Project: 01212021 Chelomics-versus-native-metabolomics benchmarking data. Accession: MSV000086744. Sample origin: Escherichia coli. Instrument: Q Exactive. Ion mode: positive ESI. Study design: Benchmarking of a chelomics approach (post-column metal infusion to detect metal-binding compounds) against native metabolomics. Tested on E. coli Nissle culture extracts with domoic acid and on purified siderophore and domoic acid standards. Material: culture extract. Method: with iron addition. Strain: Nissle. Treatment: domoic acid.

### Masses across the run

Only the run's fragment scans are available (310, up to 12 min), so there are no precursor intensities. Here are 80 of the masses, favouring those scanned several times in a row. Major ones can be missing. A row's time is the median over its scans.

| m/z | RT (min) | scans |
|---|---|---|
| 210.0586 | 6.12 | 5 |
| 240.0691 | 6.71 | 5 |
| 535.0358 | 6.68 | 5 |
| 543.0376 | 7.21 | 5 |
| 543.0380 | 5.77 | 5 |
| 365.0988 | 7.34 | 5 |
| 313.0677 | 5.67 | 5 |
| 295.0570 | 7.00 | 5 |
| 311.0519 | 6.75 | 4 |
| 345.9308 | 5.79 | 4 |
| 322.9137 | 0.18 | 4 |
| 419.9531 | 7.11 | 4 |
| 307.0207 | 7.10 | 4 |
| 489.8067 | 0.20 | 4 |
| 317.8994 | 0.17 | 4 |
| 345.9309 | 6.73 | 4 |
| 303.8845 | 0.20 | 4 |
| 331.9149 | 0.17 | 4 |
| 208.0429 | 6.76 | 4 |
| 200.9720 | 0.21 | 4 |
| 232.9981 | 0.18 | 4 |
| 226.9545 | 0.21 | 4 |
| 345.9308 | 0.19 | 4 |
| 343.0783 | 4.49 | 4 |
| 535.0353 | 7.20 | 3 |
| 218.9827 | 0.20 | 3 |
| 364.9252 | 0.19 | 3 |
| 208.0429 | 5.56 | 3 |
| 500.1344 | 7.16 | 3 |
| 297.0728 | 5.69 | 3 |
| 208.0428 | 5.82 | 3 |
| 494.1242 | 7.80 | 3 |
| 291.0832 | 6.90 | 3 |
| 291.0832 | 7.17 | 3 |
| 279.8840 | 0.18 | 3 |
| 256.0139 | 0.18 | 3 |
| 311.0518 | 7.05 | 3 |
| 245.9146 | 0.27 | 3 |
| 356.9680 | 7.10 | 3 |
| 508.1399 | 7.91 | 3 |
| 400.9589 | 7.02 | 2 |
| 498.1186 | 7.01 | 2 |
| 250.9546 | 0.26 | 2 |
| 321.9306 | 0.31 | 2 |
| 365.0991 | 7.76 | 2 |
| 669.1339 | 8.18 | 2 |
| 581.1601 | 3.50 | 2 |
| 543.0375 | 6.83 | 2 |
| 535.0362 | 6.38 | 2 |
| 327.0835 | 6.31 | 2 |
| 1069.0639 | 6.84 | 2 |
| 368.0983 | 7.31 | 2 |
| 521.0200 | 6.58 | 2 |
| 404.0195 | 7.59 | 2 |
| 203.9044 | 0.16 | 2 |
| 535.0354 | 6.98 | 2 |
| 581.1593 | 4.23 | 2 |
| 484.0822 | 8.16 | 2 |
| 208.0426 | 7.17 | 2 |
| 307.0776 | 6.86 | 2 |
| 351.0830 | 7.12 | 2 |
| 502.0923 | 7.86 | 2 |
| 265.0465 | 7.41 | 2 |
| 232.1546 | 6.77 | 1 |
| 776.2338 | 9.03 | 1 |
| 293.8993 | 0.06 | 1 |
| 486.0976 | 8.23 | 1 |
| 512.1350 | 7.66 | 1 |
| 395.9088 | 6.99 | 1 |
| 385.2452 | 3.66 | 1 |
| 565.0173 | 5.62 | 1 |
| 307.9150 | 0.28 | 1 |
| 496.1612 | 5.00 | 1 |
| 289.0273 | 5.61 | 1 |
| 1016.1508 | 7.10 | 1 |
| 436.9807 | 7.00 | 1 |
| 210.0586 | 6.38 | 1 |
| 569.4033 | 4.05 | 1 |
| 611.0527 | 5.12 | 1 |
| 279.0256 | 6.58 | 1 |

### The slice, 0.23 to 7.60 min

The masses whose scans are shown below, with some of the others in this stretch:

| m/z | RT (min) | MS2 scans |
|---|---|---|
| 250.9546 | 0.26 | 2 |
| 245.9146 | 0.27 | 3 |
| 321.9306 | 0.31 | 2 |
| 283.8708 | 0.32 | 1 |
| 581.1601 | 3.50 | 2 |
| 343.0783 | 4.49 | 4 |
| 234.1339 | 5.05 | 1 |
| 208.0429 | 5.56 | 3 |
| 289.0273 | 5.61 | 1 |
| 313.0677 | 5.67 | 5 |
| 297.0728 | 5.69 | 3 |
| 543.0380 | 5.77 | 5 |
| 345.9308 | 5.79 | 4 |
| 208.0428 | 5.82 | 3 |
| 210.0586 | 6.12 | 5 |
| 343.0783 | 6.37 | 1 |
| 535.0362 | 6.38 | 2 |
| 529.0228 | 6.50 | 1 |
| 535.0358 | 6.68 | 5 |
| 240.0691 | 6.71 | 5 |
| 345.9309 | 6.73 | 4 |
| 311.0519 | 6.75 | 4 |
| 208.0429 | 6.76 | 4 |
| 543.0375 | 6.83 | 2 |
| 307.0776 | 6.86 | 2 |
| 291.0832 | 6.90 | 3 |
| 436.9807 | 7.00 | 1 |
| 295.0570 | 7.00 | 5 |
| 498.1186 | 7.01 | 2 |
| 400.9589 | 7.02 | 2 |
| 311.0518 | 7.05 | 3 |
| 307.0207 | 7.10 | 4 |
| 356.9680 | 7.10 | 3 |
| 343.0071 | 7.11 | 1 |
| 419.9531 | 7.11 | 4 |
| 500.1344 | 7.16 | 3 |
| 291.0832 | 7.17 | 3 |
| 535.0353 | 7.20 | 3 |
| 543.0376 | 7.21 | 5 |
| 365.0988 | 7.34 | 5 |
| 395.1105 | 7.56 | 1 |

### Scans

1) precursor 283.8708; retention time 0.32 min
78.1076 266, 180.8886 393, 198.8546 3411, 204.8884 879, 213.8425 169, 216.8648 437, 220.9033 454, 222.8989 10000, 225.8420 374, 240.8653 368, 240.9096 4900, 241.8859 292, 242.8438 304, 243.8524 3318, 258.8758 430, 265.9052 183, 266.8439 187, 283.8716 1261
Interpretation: Reads as inorganic or metal-containing ion.

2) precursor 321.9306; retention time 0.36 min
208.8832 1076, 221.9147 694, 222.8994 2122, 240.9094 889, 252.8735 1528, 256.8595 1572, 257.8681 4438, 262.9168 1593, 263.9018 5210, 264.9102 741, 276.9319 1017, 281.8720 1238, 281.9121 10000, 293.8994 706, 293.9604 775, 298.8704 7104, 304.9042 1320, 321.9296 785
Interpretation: Reads as inorganic or metal-containing ion.

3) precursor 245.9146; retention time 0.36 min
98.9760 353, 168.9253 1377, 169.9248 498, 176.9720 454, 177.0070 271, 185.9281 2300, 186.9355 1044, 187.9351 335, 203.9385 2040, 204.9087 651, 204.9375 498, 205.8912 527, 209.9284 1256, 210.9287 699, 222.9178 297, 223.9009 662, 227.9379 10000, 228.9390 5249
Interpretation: Reads as inorganic or metal-containing ion.

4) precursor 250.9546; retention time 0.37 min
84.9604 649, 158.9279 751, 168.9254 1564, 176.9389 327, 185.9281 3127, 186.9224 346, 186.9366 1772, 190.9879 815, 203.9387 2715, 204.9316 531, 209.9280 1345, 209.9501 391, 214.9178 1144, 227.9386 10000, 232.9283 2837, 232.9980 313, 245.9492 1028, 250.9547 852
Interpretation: Reads as inorganic or metal-containing ion.

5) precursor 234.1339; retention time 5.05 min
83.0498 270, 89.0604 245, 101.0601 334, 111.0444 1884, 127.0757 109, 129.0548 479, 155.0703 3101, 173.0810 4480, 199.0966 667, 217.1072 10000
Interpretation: Ion formula C10H20NO5+; adduct and structure open.
Peak formulas, by exact mass: 217.1072 C10H17O5+ (NH3 lost); 199.0966 C10H15O4+ (H2O + NH3 lost); 173.0810 C8H13O4+ (C2H7NO lost); 155.0703 C8H11O3+; 129.0548 C6H9O3+; 111.0444 C6H7O2+

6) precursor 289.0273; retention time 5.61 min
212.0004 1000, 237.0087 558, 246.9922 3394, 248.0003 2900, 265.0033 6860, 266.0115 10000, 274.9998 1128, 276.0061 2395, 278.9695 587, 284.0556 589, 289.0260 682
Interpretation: Best ion formula, uncertain: C13H12Cl2N2Na+. Much of the strong signal is not assigned to this ion.

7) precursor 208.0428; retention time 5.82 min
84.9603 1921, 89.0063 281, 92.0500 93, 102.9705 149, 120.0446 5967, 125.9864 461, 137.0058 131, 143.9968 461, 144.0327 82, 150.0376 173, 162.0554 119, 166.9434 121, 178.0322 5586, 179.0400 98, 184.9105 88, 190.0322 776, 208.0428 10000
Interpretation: Ion formula C10H10NO2S+; adduct and structure open.
Peak formulas, by exact mass: 208.0428 precursor; 190.0322 C10H8NOS+ (H2O lost); 178.0322 C9H8NOS+ (CH2O lost); 120.0446 C7H6NO+ (C3H4OS lost); 89.0063 C3H5OS+

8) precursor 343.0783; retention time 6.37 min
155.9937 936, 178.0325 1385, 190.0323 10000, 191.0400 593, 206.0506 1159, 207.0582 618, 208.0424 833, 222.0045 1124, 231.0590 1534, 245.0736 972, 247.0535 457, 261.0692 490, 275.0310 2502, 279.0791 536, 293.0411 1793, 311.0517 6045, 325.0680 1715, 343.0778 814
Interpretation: C14H19N2O4S2+; most likely C14H18N2O4S2 as [M+H]+. No structure assigned.
Peak formulas, by exact mass: 343.0778 precursor; 325.0680 C14H17N2O3S2+ (H2O lost); 311.0517 C13H15N2O3S2+ (CH4O lost); 293.0411 C13H13N2O2S2+; 279.0791 C13H15N2O3S+ (CH4OS lost); 275.0310 C13H11N2OS2+; 261.0692 C13H13N2O2S+; 247.0535 C12H11N2O2S+; 245.0736 C13H13N2OS+; 231.0590 C12H11N2OS+; 222.0045 C10H8NOS2+; 208.0424 C10H10NO2S+; 207.0582 C10H11N2OS+; 206.0506 C10H10N2OS+•; 190.0323 C10H8NOS+; 178.0325 C9H8NOS+; 155.9937 C6H6NS2+

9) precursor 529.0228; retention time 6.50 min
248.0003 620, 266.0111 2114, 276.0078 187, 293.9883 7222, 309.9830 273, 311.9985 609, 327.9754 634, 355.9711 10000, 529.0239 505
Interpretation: Ranked ion formulas (unconfirmed): C19H17N2O12S2+ 0.12. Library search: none.

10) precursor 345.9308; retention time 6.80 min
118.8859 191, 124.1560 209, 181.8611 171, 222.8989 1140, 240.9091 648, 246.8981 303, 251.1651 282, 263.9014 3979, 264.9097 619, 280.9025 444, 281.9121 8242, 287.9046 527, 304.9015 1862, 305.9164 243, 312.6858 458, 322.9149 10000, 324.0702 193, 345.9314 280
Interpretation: Reads as inorganic or metal-containing ion.

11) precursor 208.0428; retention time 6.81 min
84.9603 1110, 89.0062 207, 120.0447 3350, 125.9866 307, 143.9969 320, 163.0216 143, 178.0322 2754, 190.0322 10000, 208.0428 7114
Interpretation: Ion formula C10H10NO2S+; adduct and structure open. Class: Azoles.
Peak formulas, by exact mass: 208.0428 precursor; 190.0322 C10H8NOS+ (H2O lost); 178.0322 C9H8NOS+ (CH2O lost); 120.0447 C7H6NO+ (C3H4OS lost)

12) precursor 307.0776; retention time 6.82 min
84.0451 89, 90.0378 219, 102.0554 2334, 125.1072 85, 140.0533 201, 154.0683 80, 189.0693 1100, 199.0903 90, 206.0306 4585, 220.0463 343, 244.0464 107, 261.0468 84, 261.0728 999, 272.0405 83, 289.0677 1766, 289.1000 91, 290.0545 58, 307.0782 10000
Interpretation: C11H19N2O4S2+; most likely C11H18N2O4S2 as [M+H]+. No structure assigned. Class: Carboxylic acids and derivatives.
Peak formulas, by exact mass: 307.0782 precursor; 289.0677 C11H17N2O3S2+ (H2O lost); 261.0728 C10H17N2O2S2+ (CH2O2 lost); 220.0463 C8H14NO2S2+ (C3H5NO2 lost); 206.0306 C7H12NO2S2+; 189.0693 C7H13N2O2S+; 140.0533 C7H10NS+; 102.0554 C4H8NO2+; 90.0378 C3H8NS+

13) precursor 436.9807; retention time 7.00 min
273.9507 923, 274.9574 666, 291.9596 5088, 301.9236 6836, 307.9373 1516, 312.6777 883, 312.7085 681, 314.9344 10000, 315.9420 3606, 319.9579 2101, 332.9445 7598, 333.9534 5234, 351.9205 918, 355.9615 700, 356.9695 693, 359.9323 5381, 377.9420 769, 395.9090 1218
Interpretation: Reads as inorganic or metal-containing ion.

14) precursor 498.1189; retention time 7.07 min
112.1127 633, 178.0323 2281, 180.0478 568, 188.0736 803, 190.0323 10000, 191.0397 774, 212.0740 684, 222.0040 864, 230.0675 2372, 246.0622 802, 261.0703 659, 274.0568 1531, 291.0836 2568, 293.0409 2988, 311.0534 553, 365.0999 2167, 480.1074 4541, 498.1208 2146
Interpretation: C21H28N3O5S3+; most likely C21H27N3O5S3 as [M+H]+. No structure assigned. Class: Carboxylic acids and derivatives.
Peak formulas, by exact mass: 498.1208 precursor; 480.1074 C21H26N3O4S3+ (H2O lost); 365.0999 C17H21N2O3S2+; 311.0534 C13H15N2O3S2+; 293.0409 C13H13N2O2S2+; 274.0568 C11H16NO3S2+; 246.0622 C10H16NO2S2+; 230.0675 C10H16NOS2+; 222.0040 C10H8NOS2+; 212.0740 C10H14NO2S+; 190.0323 C10H8NOS+; 188.0736 C8H14NO2S+; 180.0478 C9H10NOS+; 178.0323 C9H8NOS+; 112.1127 C7H14N+

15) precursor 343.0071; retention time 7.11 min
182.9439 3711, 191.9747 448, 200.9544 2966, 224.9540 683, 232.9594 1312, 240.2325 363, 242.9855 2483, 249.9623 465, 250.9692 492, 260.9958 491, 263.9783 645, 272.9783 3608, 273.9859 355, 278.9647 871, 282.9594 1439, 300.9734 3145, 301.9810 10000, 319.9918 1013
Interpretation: Reads as inorganic or metal-containing ion.

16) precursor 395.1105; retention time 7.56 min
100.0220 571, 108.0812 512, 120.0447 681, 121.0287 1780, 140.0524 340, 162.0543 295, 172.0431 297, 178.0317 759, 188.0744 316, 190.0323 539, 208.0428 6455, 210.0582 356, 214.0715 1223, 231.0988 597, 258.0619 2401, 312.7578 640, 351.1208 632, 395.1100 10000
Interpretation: C18H23N2O4S2+; most likely C18H22N2O4S2 as [M+H]+. No structure assigned. Class: Carboxylic acids and derivatives.
Structure candidates for C18H22N2O4S2 [M+H]+, most likely first: 6% CC1(C(=O)O)CSC(C(C)(C)C(O)C2CSC(c3ccccc3O)=N2)=N1 (in silico); 4% CC1(C(=O)O)CSC(C(C)(C)C(S)C2COC(c3ccccc3O)=N2)=N1 (in silico); 90% something else
Peak formulas, by exact mass: 395.1100 precursor; 351.1208 C17H23N2O2S2+ (CO2 lost); 258.0619 C11H16NO2S2+; 231.0988 C10H19N2S2+; 214.0715 C10H16NS2+; 210.0582 C10H12NO2S+; 208.0428 C10H10NO2S+; 190.0323 C10H8NOS+; 188.0744 C8H14NO2S+; 178.0317 C9H8NOS+; 172.0431 C7H10NO2S+; 162.0543 C9H8NO2+; 140.0524 C7H10NS+; 121.0287 C7H5O2+; 120.0447 C7H6NO+; 108.0812 C7H10N+; 100.0220 C4H6NS+

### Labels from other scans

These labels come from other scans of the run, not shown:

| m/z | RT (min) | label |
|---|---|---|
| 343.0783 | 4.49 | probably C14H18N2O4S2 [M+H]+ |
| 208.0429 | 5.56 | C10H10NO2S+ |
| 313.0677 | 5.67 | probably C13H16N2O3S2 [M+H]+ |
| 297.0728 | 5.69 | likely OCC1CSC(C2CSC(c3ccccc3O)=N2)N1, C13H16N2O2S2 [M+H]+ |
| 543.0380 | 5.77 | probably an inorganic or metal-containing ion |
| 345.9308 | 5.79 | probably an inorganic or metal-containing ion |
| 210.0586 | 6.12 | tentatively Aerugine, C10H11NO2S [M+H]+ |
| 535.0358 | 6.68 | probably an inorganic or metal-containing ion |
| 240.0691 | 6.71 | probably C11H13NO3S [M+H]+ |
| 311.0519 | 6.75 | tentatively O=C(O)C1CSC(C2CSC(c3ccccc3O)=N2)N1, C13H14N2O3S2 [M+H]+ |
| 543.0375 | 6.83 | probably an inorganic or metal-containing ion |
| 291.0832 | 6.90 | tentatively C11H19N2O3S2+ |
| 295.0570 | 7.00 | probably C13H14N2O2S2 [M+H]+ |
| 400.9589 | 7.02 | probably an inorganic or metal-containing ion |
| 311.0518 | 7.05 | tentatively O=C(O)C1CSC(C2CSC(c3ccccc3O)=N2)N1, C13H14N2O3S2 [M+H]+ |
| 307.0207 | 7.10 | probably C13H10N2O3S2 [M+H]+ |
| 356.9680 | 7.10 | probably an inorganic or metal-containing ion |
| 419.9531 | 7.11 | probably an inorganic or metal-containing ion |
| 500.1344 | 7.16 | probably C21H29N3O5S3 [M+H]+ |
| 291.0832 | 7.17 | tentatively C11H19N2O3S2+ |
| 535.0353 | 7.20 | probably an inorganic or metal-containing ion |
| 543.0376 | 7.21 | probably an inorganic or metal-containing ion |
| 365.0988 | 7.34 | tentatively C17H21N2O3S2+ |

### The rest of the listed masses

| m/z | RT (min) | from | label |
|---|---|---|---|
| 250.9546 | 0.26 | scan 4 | probably an inorganic or metal-containing ion |
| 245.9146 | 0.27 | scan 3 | probably an inorganic or metal-containing ion |
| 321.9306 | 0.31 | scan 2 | probably an inorganic or metal-containing ion |
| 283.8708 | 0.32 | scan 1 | probably an inorganic or metal-containing ion |
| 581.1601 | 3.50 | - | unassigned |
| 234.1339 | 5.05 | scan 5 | C10H20NO5+ |
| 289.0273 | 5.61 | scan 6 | tentatively C13H12Cl2N2Na+ (the spectrum may be mixed) |
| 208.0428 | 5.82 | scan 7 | C10H10NO2S+ |
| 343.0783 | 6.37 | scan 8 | probably C14H18N2O4S2 [M+H]+ |
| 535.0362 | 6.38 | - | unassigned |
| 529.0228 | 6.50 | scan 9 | unassigned |
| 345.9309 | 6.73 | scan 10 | probably an inorganic or metal-containing ion |
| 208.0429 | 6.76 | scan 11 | C10H10NO2S+ |
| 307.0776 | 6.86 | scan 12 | probably C11H18N2O4S2 [M+H]+ |
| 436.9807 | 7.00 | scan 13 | probably an inorganic or metal-containing ion |
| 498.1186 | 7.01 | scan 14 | probably C21H27N3O5S3 [M+H]+ |
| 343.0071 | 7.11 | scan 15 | probably an inorganic or metal-containing ion |
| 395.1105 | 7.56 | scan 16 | probably C18H22N2O4S2 [M+H]+ |